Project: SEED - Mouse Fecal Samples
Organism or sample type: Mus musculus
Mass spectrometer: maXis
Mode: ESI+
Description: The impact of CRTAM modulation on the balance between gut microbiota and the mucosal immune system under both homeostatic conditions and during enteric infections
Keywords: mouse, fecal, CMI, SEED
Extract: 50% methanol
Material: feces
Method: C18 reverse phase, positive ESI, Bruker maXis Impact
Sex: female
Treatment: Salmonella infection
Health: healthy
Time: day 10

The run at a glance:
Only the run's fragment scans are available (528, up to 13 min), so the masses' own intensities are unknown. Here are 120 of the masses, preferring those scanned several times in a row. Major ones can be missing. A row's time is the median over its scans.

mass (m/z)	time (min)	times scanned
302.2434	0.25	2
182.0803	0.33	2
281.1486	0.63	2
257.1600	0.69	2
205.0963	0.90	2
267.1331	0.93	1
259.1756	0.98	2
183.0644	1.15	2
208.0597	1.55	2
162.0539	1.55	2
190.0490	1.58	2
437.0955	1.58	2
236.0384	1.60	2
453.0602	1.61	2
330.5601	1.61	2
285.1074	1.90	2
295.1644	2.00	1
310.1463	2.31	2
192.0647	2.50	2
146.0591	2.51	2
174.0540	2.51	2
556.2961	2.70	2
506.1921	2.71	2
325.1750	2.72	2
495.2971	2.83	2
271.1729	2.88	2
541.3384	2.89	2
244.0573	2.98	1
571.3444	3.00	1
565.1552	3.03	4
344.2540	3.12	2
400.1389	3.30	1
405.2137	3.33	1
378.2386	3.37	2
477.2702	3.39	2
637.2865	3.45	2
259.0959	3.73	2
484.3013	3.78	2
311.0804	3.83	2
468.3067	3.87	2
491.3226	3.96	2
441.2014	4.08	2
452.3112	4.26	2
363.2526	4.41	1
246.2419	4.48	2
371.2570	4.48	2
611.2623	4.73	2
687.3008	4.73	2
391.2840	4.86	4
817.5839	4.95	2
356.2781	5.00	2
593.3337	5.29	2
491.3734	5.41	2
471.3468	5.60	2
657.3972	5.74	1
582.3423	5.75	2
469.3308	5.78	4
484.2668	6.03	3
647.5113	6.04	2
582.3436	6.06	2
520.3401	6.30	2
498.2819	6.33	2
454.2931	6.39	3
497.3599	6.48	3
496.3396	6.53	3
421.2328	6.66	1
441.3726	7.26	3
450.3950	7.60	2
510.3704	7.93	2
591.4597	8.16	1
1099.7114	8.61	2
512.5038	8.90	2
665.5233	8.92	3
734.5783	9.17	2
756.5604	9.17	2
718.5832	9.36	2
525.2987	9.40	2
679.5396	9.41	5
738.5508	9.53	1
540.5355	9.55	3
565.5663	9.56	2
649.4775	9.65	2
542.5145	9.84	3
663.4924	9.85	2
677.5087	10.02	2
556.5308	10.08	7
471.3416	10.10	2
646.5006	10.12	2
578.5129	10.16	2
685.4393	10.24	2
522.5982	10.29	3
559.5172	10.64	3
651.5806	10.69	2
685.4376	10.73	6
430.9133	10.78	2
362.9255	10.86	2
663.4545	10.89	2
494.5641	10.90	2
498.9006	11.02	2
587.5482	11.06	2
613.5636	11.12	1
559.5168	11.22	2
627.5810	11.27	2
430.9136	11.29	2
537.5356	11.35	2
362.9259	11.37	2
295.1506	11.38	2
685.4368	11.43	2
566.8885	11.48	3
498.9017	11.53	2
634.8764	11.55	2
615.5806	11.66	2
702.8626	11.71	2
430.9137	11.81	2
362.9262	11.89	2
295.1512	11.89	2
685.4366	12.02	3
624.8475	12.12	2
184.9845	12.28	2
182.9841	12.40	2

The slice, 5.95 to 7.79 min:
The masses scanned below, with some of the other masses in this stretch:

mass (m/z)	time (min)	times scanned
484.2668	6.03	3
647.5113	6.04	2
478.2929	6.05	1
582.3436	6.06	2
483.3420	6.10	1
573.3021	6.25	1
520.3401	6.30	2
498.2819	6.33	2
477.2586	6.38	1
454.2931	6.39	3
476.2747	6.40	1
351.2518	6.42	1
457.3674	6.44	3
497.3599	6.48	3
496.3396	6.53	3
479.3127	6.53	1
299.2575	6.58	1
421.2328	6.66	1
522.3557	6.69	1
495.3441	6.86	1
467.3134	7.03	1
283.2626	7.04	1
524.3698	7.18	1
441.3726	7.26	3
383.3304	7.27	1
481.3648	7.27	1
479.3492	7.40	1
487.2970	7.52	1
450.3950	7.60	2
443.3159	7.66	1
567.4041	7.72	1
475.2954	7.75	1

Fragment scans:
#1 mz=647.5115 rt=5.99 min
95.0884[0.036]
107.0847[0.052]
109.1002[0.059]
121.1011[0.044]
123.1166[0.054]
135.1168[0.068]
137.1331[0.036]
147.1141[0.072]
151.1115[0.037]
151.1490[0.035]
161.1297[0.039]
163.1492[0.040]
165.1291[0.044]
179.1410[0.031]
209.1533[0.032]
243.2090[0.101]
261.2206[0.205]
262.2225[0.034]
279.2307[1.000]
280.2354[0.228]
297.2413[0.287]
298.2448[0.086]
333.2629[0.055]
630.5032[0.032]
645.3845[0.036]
Ion formula probably C36H71O9+. (p = 0.57).
Peaks: 107.0847 C8H11+; 109.1002 C8H13+; 121.1011 C9H13+; 123.1166 C9H15+; 135.1168 C10H15+; 243.2090 C18H27+; 261.2206 C18H29O+; 279.2307 C18H31O2+; 297.2413 C18H33O3+; 333.2629 C18H37O5+

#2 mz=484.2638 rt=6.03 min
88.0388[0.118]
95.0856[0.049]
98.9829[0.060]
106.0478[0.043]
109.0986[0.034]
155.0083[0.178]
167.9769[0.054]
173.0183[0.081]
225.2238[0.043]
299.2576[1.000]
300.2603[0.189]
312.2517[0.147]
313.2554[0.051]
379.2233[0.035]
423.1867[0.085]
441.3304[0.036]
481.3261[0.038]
Probably LPS 15:0, C21H42NO9P, as [M+H]+. (p = 0.72).
Peaks: 88.0388 C3H6NO2+; 95.0856 C7H11+; 98.9829 H4O4P+; 155.0083 C3H8O5P+; 299.2576 C18H35O3+ (loss of C3H8NO6P); 312.2517 C18H34NO3+ (loss of C3H9O6P)

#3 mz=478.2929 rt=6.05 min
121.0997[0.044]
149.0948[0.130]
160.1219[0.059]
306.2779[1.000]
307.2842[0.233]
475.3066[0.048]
[M+H]+ of C23H44NO7P; a weak lead is GP-NAE 18:2, CCCCCC=CCC=CCCCCCCCC(=O)NCCOP(=O)(O)OCC(O)CO or something close to it. (p = 0.55).
Peaks: 121.0997 C9H13+; 149.0948 C10H13O+; 306.2779 C20H36NO+ (loss of C3H9O6P)

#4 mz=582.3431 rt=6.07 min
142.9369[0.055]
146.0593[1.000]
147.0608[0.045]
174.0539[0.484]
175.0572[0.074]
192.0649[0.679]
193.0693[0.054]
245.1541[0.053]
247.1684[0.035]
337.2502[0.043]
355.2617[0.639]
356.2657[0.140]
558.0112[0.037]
C34H48NO7+; most likely C34H47NO7 as [M+H]+. No structure assigned. (p = 0.91). Class: Steroids and steroid derivatives. This scan alone may not settle the call.
Ranked candidates for C34H47NO7 [M+H]+: CC(CCC(=O)O)C1CCC2C3C(O)CC4CC(OC(=O)CC5C(=O)Nc6ccccc65)CCC4(C)C3CC(O)C12C (in silico), p=0.15; none of these, p=0.85
Peaks: 146.0593 C9H8NO+; 174.0539 C10H8NO2+; 192.0649 C10H10NO3+; 337.2502 C24H33O+; 355.2617 C24H35O2+

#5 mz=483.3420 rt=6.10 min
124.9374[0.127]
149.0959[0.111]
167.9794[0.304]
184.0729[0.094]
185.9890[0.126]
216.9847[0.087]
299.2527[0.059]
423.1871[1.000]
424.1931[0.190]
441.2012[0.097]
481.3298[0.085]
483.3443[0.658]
Ion formula probably C29H48NaO4+. This ion alone may not settle the call. Some main peaks are unassigned, so the spectrum may be mixed.

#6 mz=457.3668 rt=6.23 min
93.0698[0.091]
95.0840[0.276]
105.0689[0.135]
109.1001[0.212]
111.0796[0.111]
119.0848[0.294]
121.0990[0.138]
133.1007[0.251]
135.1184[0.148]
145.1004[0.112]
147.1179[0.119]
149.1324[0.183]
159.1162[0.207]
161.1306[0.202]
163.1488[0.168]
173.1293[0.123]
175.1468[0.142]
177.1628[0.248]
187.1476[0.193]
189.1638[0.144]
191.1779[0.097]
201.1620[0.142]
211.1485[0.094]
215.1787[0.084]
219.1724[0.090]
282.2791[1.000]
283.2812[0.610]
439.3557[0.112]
C30H49O3+; most likely C30H48O3 as [M+H]+. No structure assigned. (p = 0.71).
Peaks: 93.0698 C7H9+; 95.0840 C7H11+; 105.0689 C8H9+; 109.1001 C8H13+; 111.0796 C7H11O+; 119.0848 C9H11+; 133.1007 C10H13+; 145.1004 C11H13+; 149.1324 C11H17+; 159.1162 C12H15+; 161.1306 C12H17+; 175.1468 C13H19+; 177.1628 C13H21+; 187.1476 C14H19+; 189.1638 C14H21+; 191.1779 C14H23+; 201.1620 C15H21+; 215.1787 C16H23+; 219.1724 C15H23O+; 439.3557 C30H47O2+ (loss of H2O)

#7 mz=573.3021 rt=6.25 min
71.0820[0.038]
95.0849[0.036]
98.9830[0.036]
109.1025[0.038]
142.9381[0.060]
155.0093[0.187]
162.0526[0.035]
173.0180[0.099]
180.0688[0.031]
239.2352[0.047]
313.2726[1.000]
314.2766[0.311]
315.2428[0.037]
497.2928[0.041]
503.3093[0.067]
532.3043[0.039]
Probably LPI 16:0, C25H49O12P, as [M+H]+. (p = 0.87).
Peaks: 155.0093 C3H8O5P+; 239.2352 C16H31O+; 313.2726 C19H37O3+

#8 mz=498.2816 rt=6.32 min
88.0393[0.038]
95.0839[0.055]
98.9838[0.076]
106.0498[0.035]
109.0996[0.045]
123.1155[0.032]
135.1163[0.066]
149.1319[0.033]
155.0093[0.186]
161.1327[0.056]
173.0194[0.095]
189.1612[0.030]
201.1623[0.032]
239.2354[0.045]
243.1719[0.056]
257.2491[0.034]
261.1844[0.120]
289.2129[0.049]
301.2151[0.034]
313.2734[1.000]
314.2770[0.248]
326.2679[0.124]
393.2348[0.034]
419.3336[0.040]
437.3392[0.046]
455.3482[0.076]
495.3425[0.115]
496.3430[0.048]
Probably LPS 16:0, C22H44NO9P, as [M+H]+. (p = 0.72).
Peaks: 95.0839 C7H11+; 98.9838 H4O4P+; 109.0996 C8H13+; 135.1163 C10H15+; 155.0093 C3H8O5P+; 173.0194 C3H10O6P+; 239.2354 C16H31O+; 243.1719 C17H23O+; 261.1844 C17H25O2+; 289.2129 C19H29O2+; 313.2734 C19H37O3+ (loss of C3H8NO6P); 326.2679 C19H36NO3+ (loss of C3H9O6P)

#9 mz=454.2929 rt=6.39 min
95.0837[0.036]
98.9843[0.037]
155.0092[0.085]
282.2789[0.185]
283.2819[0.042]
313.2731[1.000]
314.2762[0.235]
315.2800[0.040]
Fragments are those of a lysophosphatidylethanolamine. Mass fits LPE 16:0, C21H44NO7P, as [M+H]+.
Peaks: 155.0092 C3H8O5P+; 282.2789 C18H36NO+ (loss of C3H9O6P); 313.2731 C19H37O3+ (loss of C2H8NO4P)

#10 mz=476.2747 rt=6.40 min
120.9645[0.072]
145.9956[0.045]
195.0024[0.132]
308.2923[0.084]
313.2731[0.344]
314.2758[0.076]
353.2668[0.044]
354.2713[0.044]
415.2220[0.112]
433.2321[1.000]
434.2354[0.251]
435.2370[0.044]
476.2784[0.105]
Elutes with scan 9, and together they fit one molecule, C21H44NO7P, as [M+H]+ there and [M+Na]+ here. [M+Na]+ of C21H44NO7P. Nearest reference: LPE 16:0; the fit is partial. Belongs to lysophosphatidylethanolamine.
Peaks: 145.9956 C2H6NNaO3P+; 313.2731 C19H37O3+ (loss of C2H7NNaO4P); 415.2220 C19H37NaO6P+ (loss of C2H7NO); 433.2321 C19H39NaO7P+ (loss of C2H5N)

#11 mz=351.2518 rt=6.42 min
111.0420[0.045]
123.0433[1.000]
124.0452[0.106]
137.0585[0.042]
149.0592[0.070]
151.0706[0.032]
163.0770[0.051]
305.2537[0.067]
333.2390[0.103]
Ion C21H35O4+; neutral C21H34O4, RDBE 5; structure open.
Peaks: 111.0420 C6H7O2+; 123.0433 C7H7O2+; 137.0585 C8H9O2+; 149.0592 C9H9O2+; 333.2390 C21H33O3+ (loss of H2O)

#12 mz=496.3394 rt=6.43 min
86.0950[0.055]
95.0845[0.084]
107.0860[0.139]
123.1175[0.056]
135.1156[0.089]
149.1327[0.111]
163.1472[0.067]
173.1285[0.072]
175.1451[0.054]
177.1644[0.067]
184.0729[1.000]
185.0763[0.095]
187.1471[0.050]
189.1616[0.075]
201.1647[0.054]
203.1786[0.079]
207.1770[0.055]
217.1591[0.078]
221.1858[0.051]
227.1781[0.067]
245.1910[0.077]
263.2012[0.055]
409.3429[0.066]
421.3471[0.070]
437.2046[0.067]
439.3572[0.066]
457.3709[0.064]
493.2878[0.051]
Ion formula probably C24H51NO7P+. (p = 0.87).
Peaks: 86.0950 C5H12N+; 95.0845 C7H11+; 107.0860 C8H11+; 135.1156 C10H15+; 163.1472 C12H19+; 184.0729 C5H15NO4P+; 187.1471 C14H19+; 189.1616 C14H21+; 203.1786 C15H23+; 227.1781 C17H23+; 409.3429 C22H50O4P+ (loss of C2HNO3)

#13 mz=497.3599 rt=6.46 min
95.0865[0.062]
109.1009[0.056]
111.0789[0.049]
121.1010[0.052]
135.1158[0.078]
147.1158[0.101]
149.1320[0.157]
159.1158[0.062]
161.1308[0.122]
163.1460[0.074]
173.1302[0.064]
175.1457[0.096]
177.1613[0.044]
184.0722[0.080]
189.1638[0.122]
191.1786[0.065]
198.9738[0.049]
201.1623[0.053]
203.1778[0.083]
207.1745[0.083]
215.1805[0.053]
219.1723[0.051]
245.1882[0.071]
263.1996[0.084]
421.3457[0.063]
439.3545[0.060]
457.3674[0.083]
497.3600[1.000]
Low-mass fragments fit 159.1158 C12H15+, 149.1320 C11H17+, 147.1158 C11H15+, 135.1158 C10H15+, 121.1010 C9H13+, 109.1009 C8H13+. Tentative formulas, best first: C32H49O4+ 0.33. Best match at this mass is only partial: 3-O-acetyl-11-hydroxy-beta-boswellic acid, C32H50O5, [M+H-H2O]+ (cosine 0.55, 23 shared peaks).

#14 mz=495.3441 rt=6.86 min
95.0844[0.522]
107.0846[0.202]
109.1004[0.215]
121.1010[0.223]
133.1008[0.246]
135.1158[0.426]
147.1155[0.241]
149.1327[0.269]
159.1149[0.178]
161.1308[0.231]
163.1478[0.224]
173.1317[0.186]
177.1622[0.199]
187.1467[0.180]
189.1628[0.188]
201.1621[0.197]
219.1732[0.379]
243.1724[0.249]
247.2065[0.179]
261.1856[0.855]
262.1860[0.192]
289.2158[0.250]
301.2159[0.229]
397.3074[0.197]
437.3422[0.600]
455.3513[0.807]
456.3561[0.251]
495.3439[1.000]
C30H48NaO4+; most likely C30H48O4 as [M+Na]+. No structure assigned. (p = 0.77).
Ranked candidates for C30H48O4 [M+Na]+: Hederagenin, CC1(C)CCC2(C(=O)O)CCC3(C)C(=CCC4C5(C)CCC(O)C(C)(CO)C5CCC43C)C2C1, p=0.06; CC1(C)CC(O)C2(C)CCC3(C)C(=CC(=O)C4C5(C)CCC(O)C(C)(CO)C5CCC43C)C2C1, p=0.05; Maslinic acid, CC1(C)CCC2(C(=O)O)CCC3(C)C(=CCC4C5(C)CC(O)C(O)C(C)(C)C5CCC43C)C2C1, p=0.04; Corosolic acid, CC1CCC2(C(=O)O)CCC3(C)C(=CCC4C5(C)CC(O)C(O)C(C)(C)C5CCC43C)C2C1C, p=0.03; none of these, p=0.82
Peaks: 95.0844 C7H11+; 107.0846 C8H11+; 109.1004 C8H13+; 121.1010 C9H13+; 133.1008 C10H13+; 135.1158 C10H15+; 147.1155 C11H15+; 159.1149 C12H15+; 161.1308 C12H17+; 163.1478 C12H19+; 173.1317 C13H17+; 177.1622 C13H21+; 187.1467 C14H19+; 189.1628 C14H21+; 201.1621 C15H21+; 219.1732 C15H23O+; 243.1724 C17H23O+; 289.2158 C19H29O2+; 301.2159 C20H29O2+ (loss of C10H19NaO2); 455.3513 C30H47O3+ (loss of HNaO); 495.3439 C30H48NaO4+ (precursor)

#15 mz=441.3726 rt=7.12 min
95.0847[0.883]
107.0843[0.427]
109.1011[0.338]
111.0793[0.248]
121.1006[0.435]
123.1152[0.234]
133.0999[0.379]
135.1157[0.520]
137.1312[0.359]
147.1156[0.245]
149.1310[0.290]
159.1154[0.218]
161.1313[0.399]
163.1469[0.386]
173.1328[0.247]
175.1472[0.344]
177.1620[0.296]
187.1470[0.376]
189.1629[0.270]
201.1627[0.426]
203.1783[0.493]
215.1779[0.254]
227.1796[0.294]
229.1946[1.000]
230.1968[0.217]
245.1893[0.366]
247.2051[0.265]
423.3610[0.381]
The ion is C30H49O2+. (p = 1.00). Class: Prenol lipids.
Peaks: 95.0847 C7H11+; 107.0843 C8H11+; 109.1011 C8H13+; 111.0793 C7H11O+; 121.1006 C9H13+; 123.1152 C9H15+; 133.0999 C10H13+; 135.1157 C10H15+; 137.1312 C10H17+; 147.1156 C11H15+; 149.1310 C11H17+; 159.1154 C12H15+; 161.1313 C12H17+; 163.1469 C12H19+; 175.1472 C13H19+; 177.1620 C13H21+; 187.1470 C14H19+; 189.1629 C14H21+; 201.1627 C15H21+; 203.1783 C15H23+; 215.1779 C16H23+; 227.1796 C17H23+; 229.1946 C17H25+; 245.1893 C17H25O+ (loss of C13H24O); 247.2051 C17H27O+ (loss of C13H22O); 423.3610 C30H47O+ (loss of H2O)

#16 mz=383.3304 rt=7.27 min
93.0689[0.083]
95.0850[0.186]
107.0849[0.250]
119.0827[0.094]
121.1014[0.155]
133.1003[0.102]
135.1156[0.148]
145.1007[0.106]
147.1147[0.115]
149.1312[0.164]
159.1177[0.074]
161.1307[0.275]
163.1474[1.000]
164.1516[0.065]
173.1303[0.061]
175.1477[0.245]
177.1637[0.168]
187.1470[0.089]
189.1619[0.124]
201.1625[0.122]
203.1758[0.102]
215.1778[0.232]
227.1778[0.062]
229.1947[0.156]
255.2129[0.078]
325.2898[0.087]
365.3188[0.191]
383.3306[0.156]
The ion is C27H43O+. (p = 1.00).
Peaks: 93.0689 C7H9+; 95.0850 C7H11+; 107.0849 C8H11+; 121.1014 C9H13+; 133.1003 C10H13+; 135.1156 C10H15+; 145.1007 C11H13+; 147.1147 C11H15+; 149.1312 C11H17+; 161.1307 C12H17+; 163.1474 C12H19+; 173.1303 C13H17+; 175.1477 C13H19+; 177.1637 C13H21+; 187.1470 C14H19+ (loss of C13H24O); 189.1619 C14H21+ (loss of C13H22O); 201.1625 C15H21+ (loss of C12H22O); 215.1778 C16H23+ (loss of C11H20O); 227.1778 C17H23+ (loss of C10H20O); 229.1947 C17H25+ (loss of C10H18O); 365.3188 C27H41+ (loss of H2O); 383.3306 C27H43O+ (precursor)

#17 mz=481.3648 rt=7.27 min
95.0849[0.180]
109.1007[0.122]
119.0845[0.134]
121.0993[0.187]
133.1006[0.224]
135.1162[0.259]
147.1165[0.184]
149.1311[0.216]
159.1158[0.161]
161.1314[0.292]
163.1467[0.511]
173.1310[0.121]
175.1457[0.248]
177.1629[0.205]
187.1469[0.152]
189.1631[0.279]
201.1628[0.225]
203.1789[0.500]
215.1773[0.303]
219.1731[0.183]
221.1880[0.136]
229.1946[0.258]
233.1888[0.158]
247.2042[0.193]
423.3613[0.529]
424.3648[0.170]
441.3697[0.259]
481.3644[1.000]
C30H50NaO3+; most likely C30H50O3 as [M+Na]+. No structure assigned. (p = 0.87).
Peaks: 95.0849 C7H11+; 109.1007 C8H13+; 119.0845 C9H11+; 121.0993 C9H13+; 133.1006 C10H13+; 135.1162 C10H15+; 147.1165 C11H15+; 149.1311 C11H17+; 159.1158 C12H15+; 161.1314 C12H17+; 163.1467 C12H19+; 173.1310 C13H17+; 177.1629 C13H21+; 187.1469 C14H19+; 189.1631 C14H21+; 201.1628 C15H21+; 203.1789 C15H23+; 215.1773 C16H23+; 219.1731 C15H23O+; 221.1880 C15H25O+; 229.1946 C17H25+; 233.1888 C16H25O+; 247.2042 C17H27O+; 423.3613 C30H47O+; 481.3644 C30H50NaO3+ (precursor)

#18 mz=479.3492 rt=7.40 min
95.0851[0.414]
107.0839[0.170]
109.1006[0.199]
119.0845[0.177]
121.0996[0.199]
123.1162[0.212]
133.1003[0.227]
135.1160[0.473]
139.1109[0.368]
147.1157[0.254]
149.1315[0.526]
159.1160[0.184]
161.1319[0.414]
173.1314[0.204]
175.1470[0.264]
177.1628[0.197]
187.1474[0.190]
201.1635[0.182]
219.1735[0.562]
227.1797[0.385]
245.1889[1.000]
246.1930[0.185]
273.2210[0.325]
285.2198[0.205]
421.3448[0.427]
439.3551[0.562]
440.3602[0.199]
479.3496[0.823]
Low-mass fragments fit 173.1314 C13H17+, 161.1319 C12H17+, 159.1160 C12H15+, 149.1315 C11H17+, 147.1157 C11H15+, 135.1160 C10H15+, 133.1003 C10H13+, 123.1162 C9H15+, 119.0845 C9H11+, 109.1006 C8H13+, 95.0851 C7H11+. Tentative formulas, best first: C32H47O3+ 0.29. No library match. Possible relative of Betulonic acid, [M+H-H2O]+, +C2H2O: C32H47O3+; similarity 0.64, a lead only.

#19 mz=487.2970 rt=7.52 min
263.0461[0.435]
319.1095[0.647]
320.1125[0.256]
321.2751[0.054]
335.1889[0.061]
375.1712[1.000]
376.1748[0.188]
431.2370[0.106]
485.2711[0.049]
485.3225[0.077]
[M+H]+ of C29H43O4P; best candidate, uncertain: CC(C)(C)c1cc2c(c(C(C)(C)C)c1)OP(=O)(O)Oc1c(cc(C(C)(C)C)cc1C(C)(C)C)C2. (p = 0.53). Class: Organic phosphoric acids and derivatives.
Ranked candidates for C29H43O4P [M+H]+: CC(C)(C)c1cc2c(c(C(C)(C)C)c1)OP(=O)(O)Oc1c(cc(C(C)(C)C)cc1C(C)(C)C)C2, p=0.53; CC(C)(C)c1ccc2c(C(C)(C)C)c1Cc1c(C(C)(C)C)ccc(c1C(C)(C)C)OP(=O)(O)O2, p=0.04; COP1(=O)Oc2c(cc(C(C)(C)C)cc2C(C)(C)C)-c2cc(C(C)(C)C)cc(C(C)(C)C)c2O1, p=0.04; CC(C)(C)c1cc2c(c(C(C)(C)C)c1)Cc1c(cc(C(C)(C)C)cc1C(C)(C)C)OP(=O)(O)O2, p=0.04; none of these, p=0.35
Peaks: 319.1095 C17H20O4P+ (loss of C12H24); 375.1712 C21H28O4P+ (loss of C8H16)

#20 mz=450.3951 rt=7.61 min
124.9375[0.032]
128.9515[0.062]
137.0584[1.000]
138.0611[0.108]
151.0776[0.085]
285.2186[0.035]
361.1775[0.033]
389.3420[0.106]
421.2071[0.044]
Tentative formulas, best first: C28H52NO3+ 0.27. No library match.

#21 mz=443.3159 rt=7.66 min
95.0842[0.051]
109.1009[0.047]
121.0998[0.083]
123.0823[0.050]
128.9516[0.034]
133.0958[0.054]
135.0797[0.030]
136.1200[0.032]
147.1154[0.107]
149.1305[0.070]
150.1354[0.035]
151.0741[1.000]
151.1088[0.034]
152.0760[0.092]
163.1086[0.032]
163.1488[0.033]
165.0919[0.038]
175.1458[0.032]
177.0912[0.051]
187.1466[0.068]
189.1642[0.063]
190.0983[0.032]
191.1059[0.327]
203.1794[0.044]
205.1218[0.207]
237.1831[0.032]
C28H43O4+; most likely C28H42O4 as [M+H]+. No structure assigned. (p = 0.73).
Ranked candidates for C28H42O4 [M+H]+: COC(=O)C(C)CCCC(C)=CCCC(C)=CCCC1(C)CCc2cc(O)cc(C)c2O1, p=0.15; CC(=CCCC(C)=CCCC1(C)CCc2cc(O)c(C)c(C)c2O1)CCC=C(CO)CO, p=0.11; CC(=CCCC(C)=CCCC1(C)CCc2c(C)c(O)cc(C)c2O1)CCC=C(CO)CO, p=0.05; CC(=CCCC1(C)CCc2c(C)c(O)cc(C)c2O1)CCC=C(C)CCCC(C)C(=O)O, p=0.03; none of these, p=0.66
Peaks: 95.0842 C7H11+; 109.1009 C8H13+; 121.0998 C9H13+; 147.1154 C11H15+; 149.1305 C11H17+; 151.0741 C9H11O2+; 187.1466 C14H19+; 191.1059 C12H15O2+; 203.1794 C15H23+; 205.1218 C13H17O2+

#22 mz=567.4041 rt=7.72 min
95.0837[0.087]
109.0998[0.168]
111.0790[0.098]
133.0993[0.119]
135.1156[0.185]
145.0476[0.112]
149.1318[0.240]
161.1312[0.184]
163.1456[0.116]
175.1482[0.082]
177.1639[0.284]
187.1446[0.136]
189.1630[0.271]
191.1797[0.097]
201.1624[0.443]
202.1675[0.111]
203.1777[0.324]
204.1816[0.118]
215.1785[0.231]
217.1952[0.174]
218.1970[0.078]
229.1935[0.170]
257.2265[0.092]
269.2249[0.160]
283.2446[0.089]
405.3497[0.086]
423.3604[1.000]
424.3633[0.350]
Ion formula probably C36H55O5+. (p = 0.88).
Ranked candidates for C36H56O6 [M+H-H2O]+: CC1=C(O)C(=O)CC(OC2CC(C)(C)CC3C4=CCC5C6(C)CCC(O)C(C)(CO)C6CCC5(C)C4(C)CCC23C)O1, p=0.14; none of these, p=0.86
Peaks: 95.0837 C7H11+; 109.0998 C8H13+; 111.0790 C7H11O+; 133.0993 C10H13+; 135.1156 C10H15+; 145.0476 C6H9O4+; 149.1318 C11H17+; 161.1312 C12H17+; 175.1482 C13H19+; 177.1639 C13H21+; 189.1630 C14H21+; 201.1624 C15H21+; 203.1777 C15H23+; 215.1785 C16H23+; 217.1952 C16H25+; 229.1935 C17H25+; 257.2265 C19H29+; 269.2249 C20H29+; 405.3497 C30H45+ (loss of C6H10O5); 423.3604 C30H47O+ (loss of C6H8O4)

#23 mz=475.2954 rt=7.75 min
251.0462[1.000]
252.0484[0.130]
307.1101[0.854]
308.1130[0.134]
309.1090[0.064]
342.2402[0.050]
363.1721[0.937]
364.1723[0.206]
C28H44O4P+; most likely C28H43O4P as [M+H]+. No structure assigned.

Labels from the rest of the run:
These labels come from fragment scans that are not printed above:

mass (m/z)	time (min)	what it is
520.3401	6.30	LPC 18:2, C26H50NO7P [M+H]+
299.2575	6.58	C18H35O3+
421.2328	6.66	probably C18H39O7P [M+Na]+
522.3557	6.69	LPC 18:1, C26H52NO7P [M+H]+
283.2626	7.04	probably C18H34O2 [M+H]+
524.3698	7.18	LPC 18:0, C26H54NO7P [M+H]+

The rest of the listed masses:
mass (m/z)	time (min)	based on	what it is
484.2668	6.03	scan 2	likely LPS 15:0, C21H42NO9P [M+H]+
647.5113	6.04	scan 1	tentatively C36H71O9+
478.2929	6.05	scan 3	tentatively GP-NAE 18:2 or an isomer, C23H44NO7P [M+H]+
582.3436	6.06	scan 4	probably C34H47NO7 [M+H]+
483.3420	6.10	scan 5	tentatively C29H48NaO4+ (the spectrum may be mixed)
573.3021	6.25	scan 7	likely LPI 16:0, C25H49O12P [M+H]+
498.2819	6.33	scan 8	likely LPS 16:0, C22H44NO9P [M+H]+
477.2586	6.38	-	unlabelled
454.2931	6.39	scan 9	LPE 16:0, C21H44NO7P [M+H]+
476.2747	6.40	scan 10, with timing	probably [M+Na]+ of the molecule that gives 454.2931 (LPE 16:0)
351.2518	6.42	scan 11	C21H35O4+
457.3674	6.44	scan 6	probably C30H48O3 [M+H]+
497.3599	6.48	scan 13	unlabelled
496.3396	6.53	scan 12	tentatively C24H51NO7P+
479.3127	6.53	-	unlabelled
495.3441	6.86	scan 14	probably C30H48O4 [M+Na]+
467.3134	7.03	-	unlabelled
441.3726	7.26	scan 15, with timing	probably [M+H-H2O]+ of the molecule that gives 481.3648 (C30H50O3)
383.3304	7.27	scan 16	C27H43O+
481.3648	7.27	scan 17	probably C30H50O3 [M+Na]+
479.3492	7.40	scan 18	unlabelled
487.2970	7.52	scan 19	tentatively CC(C)(C)c1cc2c(c(C(C)(C)C)c1)OP(=O)(O)Oc1c(cc(C(C)(C)C)cc1C(C)(C)C)C2, C29H43O4P [M+H]+, usually a lab contaminant
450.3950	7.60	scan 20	unlabelled
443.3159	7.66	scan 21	probably C28H42O4 [M+H]+
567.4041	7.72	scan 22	tentatively C36H55O5+
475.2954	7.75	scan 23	probably C28H43O4P [M+H]+

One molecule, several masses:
- At 6.39 min, 2 masses probably come from one molecule, LPE 16:0 (C21H44NO7P): 454.2931 [M+H]+ and 476.2747 [M+Na]+.
- At 7.27 min, 2 masses probably come from one molecule, C30H50O3: 481.3648 [M+Na]+ and 441.3726 [M+H-H2O]+.